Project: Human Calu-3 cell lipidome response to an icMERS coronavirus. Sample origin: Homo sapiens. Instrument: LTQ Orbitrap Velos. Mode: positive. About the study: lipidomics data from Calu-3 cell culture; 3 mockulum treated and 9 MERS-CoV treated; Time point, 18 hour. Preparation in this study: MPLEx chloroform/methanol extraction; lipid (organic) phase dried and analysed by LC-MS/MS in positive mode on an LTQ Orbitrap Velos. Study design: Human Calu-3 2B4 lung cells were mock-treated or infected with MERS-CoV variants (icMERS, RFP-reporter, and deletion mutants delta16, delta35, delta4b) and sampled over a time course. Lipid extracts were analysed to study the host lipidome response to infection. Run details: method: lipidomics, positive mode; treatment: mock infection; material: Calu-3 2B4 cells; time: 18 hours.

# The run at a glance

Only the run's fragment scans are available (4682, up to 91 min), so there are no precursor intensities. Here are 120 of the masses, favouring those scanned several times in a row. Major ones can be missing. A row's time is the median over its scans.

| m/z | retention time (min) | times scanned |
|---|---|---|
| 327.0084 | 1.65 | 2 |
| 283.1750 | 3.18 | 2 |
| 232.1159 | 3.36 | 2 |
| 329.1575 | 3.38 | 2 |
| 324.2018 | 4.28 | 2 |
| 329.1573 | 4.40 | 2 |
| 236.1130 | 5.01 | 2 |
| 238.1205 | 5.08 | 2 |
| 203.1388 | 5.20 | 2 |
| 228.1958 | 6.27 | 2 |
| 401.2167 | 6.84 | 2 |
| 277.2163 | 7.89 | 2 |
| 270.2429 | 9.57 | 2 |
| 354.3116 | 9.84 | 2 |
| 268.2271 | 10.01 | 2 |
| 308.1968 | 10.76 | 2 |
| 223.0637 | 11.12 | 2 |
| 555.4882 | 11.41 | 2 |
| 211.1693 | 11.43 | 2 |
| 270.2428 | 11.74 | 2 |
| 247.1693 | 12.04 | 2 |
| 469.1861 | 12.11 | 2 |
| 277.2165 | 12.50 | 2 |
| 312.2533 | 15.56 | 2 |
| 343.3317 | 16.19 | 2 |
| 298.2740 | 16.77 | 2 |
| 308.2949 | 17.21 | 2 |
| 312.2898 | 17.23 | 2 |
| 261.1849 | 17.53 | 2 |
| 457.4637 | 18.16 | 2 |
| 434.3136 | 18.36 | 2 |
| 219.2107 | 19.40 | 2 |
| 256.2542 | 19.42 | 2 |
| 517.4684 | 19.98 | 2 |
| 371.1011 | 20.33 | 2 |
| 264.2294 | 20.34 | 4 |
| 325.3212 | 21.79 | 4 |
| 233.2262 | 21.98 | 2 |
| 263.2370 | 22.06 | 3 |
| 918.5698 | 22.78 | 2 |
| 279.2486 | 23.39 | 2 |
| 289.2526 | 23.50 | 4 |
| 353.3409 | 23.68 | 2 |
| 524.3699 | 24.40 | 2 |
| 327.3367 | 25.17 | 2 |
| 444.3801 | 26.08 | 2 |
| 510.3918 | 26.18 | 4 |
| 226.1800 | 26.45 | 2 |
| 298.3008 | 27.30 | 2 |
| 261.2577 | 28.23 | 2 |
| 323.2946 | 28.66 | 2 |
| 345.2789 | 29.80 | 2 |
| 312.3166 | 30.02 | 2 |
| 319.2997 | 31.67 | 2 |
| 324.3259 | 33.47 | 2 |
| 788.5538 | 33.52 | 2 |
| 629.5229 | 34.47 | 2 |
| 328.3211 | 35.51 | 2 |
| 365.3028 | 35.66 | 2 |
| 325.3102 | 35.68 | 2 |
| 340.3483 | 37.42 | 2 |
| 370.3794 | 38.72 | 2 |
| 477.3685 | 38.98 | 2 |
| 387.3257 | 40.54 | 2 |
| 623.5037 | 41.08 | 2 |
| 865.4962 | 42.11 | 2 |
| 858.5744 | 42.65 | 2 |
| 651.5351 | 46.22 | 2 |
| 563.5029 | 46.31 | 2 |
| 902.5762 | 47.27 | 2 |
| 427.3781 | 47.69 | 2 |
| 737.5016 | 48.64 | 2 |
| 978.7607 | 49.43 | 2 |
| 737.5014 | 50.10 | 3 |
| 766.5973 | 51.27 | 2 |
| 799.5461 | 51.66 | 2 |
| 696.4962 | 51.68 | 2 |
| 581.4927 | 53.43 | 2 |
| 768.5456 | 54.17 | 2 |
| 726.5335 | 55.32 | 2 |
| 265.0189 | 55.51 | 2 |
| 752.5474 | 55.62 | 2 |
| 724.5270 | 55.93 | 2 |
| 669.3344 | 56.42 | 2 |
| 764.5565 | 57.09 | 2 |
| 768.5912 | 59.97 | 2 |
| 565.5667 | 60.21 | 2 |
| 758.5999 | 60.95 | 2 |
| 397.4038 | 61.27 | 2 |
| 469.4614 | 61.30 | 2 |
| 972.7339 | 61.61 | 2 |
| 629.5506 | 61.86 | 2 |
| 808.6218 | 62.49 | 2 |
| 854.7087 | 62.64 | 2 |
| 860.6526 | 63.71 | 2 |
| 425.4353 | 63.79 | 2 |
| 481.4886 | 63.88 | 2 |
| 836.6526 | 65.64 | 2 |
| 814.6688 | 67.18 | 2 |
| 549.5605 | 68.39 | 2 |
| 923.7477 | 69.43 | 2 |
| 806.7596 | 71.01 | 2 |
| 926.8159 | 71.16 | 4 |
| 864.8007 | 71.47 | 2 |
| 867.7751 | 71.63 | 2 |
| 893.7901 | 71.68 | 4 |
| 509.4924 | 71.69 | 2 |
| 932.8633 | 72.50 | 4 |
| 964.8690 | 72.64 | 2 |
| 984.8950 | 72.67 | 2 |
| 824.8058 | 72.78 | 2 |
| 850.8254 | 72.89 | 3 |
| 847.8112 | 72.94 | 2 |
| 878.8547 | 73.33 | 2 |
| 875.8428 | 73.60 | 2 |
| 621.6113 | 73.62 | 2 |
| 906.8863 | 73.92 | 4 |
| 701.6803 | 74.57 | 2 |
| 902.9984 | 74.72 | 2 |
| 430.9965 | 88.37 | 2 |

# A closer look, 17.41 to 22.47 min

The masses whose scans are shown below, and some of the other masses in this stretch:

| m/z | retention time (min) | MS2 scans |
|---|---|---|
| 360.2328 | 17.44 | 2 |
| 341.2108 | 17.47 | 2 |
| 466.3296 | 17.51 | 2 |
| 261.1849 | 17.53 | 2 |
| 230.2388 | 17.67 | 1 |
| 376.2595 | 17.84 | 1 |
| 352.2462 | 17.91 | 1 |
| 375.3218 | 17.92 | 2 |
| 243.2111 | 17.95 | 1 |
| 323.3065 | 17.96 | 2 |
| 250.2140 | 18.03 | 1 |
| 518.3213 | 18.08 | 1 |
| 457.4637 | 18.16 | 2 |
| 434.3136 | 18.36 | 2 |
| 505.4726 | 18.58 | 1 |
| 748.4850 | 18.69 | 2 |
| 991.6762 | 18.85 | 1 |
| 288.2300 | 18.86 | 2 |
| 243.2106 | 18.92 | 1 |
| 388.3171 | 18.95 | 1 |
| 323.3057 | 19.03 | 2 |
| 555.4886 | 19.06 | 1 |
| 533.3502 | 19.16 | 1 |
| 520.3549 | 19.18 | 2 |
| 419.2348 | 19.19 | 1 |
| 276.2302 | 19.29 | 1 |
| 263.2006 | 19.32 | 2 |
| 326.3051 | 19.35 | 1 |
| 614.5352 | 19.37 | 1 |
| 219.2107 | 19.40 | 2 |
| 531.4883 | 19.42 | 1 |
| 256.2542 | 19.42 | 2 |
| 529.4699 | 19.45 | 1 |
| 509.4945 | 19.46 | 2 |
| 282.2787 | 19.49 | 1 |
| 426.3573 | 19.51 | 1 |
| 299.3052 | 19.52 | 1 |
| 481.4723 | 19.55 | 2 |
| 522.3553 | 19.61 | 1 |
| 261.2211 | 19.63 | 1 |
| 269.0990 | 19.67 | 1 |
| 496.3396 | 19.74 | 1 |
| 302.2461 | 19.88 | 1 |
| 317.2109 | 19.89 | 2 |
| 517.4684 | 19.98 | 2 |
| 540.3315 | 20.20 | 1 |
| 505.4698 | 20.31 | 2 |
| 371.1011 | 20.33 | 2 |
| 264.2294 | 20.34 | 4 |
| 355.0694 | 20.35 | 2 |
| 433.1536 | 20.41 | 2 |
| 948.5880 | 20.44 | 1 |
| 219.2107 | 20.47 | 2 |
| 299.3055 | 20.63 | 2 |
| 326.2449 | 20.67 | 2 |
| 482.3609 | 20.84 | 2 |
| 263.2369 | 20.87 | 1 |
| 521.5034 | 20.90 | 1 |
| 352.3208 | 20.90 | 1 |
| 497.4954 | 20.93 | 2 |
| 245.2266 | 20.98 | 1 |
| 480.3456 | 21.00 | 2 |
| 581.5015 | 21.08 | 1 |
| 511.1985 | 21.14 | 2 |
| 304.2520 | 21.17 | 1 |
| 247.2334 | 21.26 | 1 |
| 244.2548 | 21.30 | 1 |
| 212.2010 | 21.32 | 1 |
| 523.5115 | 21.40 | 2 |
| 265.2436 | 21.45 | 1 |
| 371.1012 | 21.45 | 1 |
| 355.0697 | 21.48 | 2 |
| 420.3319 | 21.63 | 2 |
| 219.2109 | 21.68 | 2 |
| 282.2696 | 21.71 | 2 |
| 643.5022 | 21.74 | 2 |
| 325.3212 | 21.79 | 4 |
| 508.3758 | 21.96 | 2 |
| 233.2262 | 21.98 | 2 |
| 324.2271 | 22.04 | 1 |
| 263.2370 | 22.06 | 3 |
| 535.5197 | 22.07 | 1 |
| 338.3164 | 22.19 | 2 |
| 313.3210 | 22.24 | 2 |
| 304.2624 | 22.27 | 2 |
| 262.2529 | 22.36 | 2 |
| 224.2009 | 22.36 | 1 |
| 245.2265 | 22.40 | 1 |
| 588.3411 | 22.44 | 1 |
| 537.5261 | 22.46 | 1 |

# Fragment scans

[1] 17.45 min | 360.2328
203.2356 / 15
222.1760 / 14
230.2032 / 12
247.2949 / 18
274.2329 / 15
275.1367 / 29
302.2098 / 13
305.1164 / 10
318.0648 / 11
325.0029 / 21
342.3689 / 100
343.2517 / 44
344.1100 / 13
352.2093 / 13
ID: Precursor loses C3H2O3 to 274.2329. No confident formula. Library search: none.

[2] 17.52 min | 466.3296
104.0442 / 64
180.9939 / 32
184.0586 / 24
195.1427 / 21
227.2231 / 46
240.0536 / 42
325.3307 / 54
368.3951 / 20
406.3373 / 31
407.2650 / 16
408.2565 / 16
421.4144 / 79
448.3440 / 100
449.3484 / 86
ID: Ion formula C23H49NO6P+; adduct and structure open. A better scan would help confirm this.

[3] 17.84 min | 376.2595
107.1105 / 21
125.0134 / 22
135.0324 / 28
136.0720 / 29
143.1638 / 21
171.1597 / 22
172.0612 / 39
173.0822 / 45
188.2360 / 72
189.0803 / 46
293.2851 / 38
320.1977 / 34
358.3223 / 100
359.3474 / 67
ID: Precursor loses C4H8 to 320.1977. By mass alone: 173.0822 C9H9N4+. No confident formula. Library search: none.

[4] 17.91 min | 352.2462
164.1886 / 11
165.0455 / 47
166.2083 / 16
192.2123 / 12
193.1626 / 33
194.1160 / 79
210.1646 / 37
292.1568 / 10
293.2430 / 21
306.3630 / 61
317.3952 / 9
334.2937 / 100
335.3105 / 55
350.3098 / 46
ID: Best ion formula, uncertain: C18H35NNaO4+. A better scan would help confirm this. Much of the strong signal is not assigned to this ion.

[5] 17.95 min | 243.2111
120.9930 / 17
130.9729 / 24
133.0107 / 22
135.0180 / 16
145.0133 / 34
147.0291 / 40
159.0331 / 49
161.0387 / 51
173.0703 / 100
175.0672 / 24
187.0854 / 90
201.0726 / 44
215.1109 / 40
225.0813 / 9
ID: No confident formula. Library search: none.

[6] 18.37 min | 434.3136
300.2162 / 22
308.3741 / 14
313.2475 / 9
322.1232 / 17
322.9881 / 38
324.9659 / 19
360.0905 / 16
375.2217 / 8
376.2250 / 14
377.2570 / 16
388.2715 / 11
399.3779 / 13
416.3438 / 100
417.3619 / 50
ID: Precursor loses C2H6O to 388.2715. No confident formula. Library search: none.

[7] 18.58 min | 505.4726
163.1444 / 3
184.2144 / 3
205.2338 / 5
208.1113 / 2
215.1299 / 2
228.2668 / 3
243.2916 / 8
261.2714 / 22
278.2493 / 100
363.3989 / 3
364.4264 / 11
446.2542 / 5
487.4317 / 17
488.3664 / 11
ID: Tentative formulas, best first: C32H61N2O2+ 0.19. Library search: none.

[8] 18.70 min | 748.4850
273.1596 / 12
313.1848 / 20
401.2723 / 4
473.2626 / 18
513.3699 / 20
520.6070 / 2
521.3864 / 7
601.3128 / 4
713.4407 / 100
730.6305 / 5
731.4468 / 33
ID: Best ion formula, uncertain: C38H70NO13+. A better scan would help confirm this.

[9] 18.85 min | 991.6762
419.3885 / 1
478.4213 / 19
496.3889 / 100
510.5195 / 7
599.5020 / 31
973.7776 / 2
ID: Best ion formula, uncertain: C48H101N2O14P2+. A better scan would help confirm this. Estimated probability 0.84.
Peaks: 599.5020 C34H67N2O6+

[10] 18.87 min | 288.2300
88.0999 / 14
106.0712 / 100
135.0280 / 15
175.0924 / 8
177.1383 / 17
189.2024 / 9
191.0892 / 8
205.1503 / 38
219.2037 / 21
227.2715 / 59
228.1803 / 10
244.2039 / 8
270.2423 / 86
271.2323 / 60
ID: Ion formula C17H31NNaO+; adduct and structure open. Another ion of the same compound would help confirm this. Much of the strong signal is not assigned to this ion.

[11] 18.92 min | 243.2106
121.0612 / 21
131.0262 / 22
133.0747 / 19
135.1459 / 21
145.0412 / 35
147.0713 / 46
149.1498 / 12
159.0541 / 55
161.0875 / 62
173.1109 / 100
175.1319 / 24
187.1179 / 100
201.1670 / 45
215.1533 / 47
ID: Ion formula C18H27+; adduct and structure open. A better scan would help confirm this. Much of the strong signal is not assigned to this ion.

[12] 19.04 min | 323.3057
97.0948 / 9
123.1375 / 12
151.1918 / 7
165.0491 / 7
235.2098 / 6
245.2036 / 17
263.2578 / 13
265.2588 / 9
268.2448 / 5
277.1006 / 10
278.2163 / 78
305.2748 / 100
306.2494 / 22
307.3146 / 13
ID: Ion formula C20H39N2O+; adduct and structure open. A better scan would help confirm this. Much of the strong signal is not assigned to this ion.

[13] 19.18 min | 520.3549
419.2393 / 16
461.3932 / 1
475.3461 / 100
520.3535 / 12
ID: Best ion formula, uncertain: C30H51NO4P+. A better scan would help confirm this. Much of the strong signal is not assigned to this ion.

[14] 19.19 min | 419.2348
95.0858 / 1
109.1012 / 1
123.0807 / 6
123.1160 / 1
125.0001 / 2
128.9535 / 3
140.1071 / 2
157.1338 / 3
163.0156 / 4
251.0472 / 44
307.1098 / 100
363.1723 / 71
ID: [M+H]+ of C24H35O4P; a weak lead is CC(C)(C)c1ccc(OP(=O)(O)Oc2ccccc2C(C)(C)C)c(C(C)(C)C)c1 or something close to it. Estimated probability 0.50. Likely class: Organic phosphoric acids and derivatives.
Peaks: 363.1723 C20H28O4P+ loss of C4H8 | 307.1098 C16H20O4P+ | 251.0472 C12H12O4P+ | 163.0156 C5H8O4P+ | 123.0807 C8H11O+
Structure candidates for C24H35O4P [M+H]+, most likely first: CC(C)(C)c1ccc(OP(=O)(O)Oc2ccccc2C(C)(C)C)c(C(C)(C)C)c1 (13%) | CC(C)(C)c1ccc(OP(=O)(O)Oc2ccc(C(C)(C)C)cc2C(C)(C)C)cc1 (in silico) (5%) | none of these (82%)

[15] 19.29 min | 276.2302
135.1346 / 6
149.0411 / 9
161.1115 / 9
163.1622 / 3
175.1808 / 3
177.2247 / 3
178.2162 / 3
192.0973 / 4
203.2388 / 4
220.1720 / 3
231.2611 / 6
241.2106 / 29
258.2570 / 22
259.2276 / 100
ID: Probably FA 16:1 amide, C16H31NO, as [M+Na]+. Another ion of the same compound would help confirm this. Estimated probability 0.84.

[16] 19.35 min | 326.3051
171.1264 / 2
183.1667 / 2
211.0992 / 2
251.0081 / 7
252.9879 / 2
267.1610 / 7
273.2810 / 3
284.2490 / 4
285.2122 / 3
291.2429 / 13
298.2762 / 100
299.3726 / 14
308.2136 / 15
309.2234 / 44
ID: Best ion formula, uncertain: C20H40NO2+.

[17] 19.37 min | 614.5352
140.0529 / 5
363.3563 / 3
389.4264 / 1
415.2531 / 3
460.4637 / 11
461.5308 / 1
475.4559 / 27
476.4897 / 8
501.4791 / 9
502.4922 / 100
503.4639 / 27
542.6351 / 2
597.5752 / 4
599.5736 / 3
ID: Reads as inorganic or metal-containing ion. A better scan would help confirm this. Estimated probability 0.78.

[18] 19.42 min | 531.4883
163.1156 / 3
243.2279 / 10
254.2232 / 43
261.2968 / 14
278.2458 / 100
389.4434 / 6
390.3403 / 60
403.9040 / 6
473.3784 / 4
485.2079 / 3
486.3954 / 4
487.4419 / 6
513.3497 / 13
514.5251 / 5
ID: Best ion formula, uncertain: C34H63N2O2+. A better scan would help confirm this.

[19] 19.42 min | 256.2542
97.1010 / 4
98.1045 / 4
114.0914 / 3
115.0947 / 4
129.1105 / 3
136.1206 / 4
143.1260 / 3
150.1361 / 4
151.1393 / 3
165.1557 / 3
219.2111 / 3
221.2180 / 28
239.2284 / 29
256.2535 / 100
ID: Precursor loses NH3 to 239.2284, H2O + NH3 to 221.2180. No confident formula. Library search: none.

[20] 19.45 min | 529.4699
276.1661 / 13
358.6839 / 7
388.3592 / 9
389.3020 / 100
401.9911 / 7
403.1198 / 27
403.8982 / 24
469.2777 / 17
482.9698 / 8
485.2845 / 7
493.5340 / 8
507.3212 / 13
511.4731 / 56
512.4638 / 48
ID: Best ion formula, uncertain: C32H62N2NaO2+. Another ion of the same compound would help confirm this. Much of the strong signal is not assigned to this ion.

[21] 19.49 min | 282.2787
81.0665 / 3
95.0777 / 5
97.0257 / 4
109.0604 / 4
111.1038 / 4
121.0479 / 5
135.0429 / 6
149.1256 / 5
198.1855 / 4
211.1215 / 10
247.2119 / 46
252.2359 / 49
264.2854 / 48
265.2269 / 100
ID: Best ion formula, uncertain: C18H36NO+. A better scan would help confirm this. Much of the strong signal is not assigned to this ion.

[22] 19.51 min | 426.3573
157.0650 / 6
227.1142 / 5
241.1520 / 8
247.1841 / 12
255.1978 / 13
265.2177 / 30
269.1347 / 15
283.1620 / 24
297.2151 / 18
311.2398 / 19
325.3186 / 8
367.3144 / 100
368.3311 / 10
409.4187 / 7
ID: Best ion formula, uncertain: C25H48NO4+. A better scan would help confirm this.

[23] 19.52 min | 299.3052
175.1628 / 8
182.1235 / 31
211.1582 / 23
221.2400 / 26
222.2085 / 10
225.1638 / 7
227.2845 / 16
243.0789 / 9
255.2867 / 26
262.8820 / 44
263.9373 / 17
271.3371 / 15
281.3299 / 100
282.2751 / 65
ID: Ion formula C18H39N2O+; adduct and structure open. A better scan would help confirm this. Much of the strong signal is not assigned to this ion.

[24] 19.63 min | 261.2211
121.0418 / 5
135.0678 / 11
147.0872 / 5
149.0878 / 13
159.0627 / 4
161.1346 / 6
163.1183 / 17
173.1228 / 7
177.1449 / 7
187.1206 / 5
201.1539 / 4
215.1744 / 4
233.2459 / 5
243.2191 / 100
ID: Ion formula C18H29O+; adduct and structure open. A better scan would help confirm this. Much of the strong signal is not assigned to this ion.

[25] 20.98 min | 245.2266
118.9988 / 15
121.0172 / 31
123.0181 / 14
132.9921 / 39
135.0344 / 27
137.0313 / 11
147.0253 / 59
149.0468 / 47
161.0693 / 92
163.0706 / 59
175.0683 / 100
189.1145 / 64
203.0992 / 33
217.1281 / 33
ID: Best ion formula, uncertain: C18H29+. Possibly formed in the source. Much of the strong signal is not assigned to this ion.

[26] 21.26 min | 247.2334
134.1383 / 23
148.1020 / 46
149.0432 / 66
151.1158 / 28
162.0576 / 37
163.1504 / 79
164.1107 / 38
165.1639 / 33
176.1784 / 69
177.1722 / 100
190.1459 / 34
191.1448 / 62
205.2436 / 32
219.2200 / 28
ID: No confident formula. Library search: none.

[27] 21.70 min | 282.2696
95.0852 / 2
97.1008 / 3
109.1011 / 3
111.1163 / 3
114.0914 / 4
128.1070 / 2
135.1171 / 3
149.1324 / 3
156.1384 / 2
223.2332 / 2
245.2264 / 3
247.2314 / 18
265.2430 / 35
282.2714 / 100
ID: Precursor loses NH3 to 265.2430. No confident formula. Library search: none.

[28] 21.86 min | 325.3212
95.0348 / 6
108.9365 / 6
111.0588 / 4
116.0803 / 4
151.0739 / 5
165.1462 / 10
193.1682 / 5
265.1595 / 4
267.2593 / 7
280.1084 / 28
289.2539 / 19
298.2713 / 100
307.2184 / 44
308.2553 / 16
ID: Ion formula C20H41N2O+; adduct and structure open. A better scan would help confirm this. Much of the strong signal is not assigned to this ion.

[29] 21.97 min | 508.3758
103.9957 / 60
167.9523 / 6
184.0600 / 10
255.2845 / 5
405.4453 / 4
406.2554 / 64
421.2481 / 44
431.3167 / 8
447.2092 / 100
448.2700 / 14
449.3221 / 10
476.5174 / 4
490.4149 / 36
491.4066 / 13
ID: Best ion formula, uncertain: C26H55NO6P+. A better scan would help confirm this. Much of the strong signal is not assigned to this ion.

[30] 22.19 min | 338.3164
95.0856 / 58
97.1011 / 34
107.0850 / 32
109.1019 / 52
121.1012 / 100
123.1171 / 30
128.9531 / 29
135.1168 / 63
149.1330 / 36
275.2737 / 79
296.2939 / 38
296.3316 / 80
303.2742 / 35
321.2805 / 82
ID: By mass alone: 149.1330 C11H17+, 135.1168 C10H15+, 123.1171 C9H15+, 121.1012 C9H13+, 109.1019 C8H13+, 107.0850 C8H11+, 97.1011 C7H13+, 95.0856 C7H11+. No confident formula. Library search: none.

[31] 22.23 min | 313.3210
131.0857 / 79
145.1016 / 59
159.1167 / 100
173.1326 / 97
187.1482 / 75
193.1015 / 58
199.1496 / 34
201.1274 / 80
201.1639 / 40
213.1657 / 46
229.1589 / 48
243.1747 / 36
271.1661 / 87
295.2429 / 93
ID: Best ion formula, uncertain: C19H41N2O+. A better scan would help confirm this.

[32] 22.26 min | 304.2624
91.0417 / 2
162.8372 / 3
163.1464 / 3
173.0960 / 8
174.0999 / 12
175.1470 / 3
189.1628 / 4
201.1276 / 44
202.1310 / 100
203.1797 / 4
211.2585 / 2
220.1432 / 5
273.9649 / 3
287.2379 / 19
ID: Ion formula C20H34NO+; adduct and structure open. A better scan would help confirm this.

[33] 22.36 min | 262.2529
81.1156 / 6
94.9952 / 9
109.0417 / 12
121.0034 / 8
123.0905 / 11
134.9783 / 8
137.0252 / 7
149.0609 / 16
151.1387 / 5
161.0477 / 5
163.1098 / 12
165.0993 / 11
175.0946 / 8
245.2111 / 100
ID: Ion formula C18H32N+; adduct and structure open. A better scan would help confirm this. Much of the strong signal is not assigned to this ion.

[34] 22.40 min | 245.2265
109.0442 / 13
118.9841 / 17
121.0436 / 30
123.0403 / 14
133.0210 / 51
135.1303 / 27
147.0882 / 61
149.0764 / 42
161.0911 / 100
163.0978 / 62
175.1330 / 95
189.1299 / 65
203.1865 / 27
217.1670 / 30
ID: Best ion formula, uncertain: C18H29+. Another ion of the same compound would help confirm this. Much of the strong signal is not assigned to this ion.

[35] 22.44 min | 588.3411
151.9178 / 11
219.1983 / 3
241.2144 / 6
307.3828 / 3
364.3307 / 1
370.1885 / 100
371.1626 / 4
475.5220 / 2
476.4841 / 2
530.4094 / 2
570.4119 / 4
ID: Likely CC(C)(C)c1cc(Cn2c(=O)[nH]c(=O)n(Cc3cc(C(C)(C)C)c(O)c(C(C)(C)C)c3)c2=O)cc(C(C)(C)C)c1O (C33H47N3O5, [M+Na]+). A better scan would help confirm this. Estimated probability 0.71.
Peaks: 371.1626 C23H24NaO3+ | 370.1885 C22H25N3NaO+
Structure candidates for C33H47N3O5 [M+Na]+, most likely first: CC(C)(C)c1cc(Cn2c(=O)[nH]c(=O)n(Cc3cc(C(C)(C)C)c(O)c(C(C)(C)C)c3)c2=O)cc(C(C)(C)C)c1O (71%) | none of these (29%)

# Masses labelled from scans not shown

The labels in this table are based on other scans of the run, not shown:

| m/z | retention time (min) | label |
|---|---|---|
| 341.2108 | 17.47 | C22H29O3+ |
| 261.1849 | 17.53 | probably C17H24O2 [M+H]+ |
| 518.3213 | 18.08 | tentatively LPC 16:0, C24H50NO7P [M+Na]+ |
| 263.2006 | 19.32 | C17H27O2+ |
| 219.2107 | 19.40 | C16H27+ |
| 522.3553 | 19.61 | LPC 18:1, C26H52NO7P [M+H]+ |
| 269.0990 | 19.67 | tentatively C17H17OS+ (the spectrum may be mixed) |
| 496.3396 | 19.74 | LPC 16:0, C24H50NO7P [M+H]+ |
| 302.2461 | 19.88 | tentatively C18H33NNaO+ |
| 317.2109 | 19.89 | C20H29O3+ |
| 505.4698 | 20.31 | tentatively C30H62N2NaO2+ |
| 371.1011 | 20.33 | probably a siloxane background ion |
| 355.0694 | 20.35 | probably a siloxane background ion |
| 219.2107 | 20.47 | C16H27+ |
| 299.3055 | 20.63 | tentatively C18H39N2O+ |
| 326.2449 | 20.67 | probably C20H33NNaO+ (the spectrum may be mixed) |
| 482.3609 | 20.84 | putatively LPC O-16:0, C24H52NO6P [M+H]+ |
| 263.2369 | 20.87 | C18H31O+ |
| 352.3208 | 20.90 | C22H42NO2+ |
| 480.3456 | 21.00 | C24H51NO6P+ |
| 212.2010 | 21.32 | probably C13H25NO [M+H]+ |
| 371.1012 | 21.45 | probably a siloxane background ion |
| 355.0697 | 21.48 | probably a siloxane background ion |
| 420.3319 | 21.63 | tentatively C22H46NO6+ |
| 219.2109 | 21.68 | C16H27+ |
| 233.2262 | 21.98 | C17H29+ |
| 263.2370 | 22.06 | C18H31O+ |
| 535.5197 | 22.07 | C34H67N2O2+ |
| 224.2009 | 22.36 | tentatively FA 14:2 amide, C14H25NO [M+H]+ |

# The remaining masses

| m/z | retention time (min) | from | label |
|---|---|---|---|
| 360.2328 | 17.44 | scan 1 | not assigned |
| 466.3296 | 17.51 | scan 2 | probably C23H49NO6P+ |
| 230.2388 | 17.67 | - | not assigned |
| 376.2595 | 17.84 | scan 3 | not assigned |
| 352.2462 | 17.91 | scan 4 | tentatively C18H35NNaO4+ (the spectrum may be mixed) |
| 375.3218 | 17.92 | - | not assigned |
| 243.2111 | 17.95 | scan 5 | not assigned |
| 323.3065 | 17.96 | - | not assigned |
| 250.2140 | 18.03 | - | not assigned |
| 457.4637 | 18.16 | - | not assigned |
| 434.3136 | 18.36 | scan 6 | not assigned |
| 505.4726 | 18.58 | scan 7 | not assigned |
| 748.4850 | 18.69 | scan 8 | tentatively C38H70NO13+ |
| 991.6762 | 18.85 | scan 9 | tentatively C48H101N2O14P2+ |
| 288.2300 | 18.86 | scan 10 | probably C17H31NNaO+ (the spectrum may be mixed) |
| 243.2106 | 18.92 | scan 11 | probably C18H27+ (the spectrum may be mixed) |
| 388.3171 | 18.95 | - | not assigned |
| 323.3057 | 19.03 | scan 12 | probably C20H39N2O+ (the spectrum may be mixed) |
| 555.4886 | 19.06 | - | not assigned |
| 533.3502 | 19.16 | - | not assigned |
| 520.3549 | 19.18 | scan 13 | tentatively C30H51NO4P+ (the spectrum may be mixed) |
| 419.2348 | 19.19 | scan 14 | tentatively CC(C)(C)c1ccc(OP(=O)(O)Oc2ccccc2C(C)(C)C)c(C(C)(C)C)c1 or an isomer, C24H35O4P [M+H]+, usually a lab contaminant |
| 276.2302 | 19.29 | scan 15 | likely FA 16:1 amide, C16H31NO [M+Na]+, usually a lab contaminant |
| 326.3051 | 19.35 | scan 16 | tentatively C20H40NO2+ |
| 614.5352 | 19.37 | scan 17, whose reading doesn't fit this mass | not assigned |
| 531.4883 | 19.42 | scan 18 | tentatively C34H63N2O2+ |
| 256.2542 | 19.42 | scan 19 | not assigned |
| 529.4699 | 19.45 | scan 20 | tentatively C32H62N2NaO2+ (the spectrum may be mixed) |
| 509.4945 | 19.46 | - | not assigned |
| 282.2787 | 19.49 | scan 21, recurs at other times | tentatively C18H36NO+ (the spectrum may be mixed) (perhaps background, or a peak's tail) |
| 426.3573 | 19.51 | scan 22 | tentatively C25H48NO4+ |
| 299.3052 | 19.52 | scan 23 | probably C18H39N2O+ (the spectrum may be mixed) |
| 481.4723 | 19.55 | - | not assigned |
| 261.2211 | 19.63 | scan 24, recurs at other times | probably C18H29O+ (the spectrum may be mixed) (perhaps background, or a peak's tail) |
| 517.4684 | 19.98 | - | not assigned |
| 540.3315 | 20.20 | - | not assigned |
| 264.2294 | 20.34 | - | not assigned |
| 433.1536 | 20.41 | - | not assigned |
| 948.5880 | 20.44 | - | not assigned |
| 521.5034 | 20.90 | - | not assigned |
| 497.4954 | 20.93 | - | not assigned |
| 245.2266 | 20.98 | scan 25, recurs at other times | tentatively C18H29+ (the spectrum may be mixed) (perhaps background, or a peak's tail) |
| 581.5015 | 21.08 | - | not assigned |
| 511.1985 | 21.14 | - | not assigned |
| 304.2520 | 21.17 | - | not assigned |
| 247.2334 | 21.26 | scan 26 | not assigned |
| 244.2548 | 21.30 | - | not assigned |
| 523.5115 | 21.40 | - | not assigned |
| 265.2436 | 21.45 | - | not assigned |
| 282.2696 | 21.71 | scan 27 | not assigned |
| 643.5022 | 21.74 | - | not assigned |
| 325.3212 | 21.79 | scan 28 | probably C20H41N2O+ (the spectrum may be mixed) |
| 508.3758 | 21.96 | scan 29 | tentatively C26H55NO6P+ (the spectrum may be mixed) |
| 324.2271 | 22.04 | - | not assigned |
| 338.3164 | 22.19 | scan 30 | not assigned |
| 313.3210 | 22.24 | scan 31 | tentatively C19H41N2O+ |
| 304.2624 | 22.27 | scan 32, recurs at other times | probably C20H34NO+ (perhaps background, or a peak's tail) |
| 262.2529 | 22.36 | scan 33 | probably C18H32N+ (the spectrum may be mixed) |
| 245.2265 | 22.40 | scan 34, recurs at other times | tentatively C18H29+ (the spectrum may be mixed) (perhaps background, or a peak's tail) |
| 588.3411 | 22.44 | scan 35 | likely CC(C)(C)c1cc(Cn2c(=O)[nH]c(=O)n(Cc3cc(C(C)(C)C)c(O)c(C(C)(C)C)c3)c2=O)cc(C(C)(C)C)c1O, C33H47N3O5 [M+Na]+, usually a lab contaminant |
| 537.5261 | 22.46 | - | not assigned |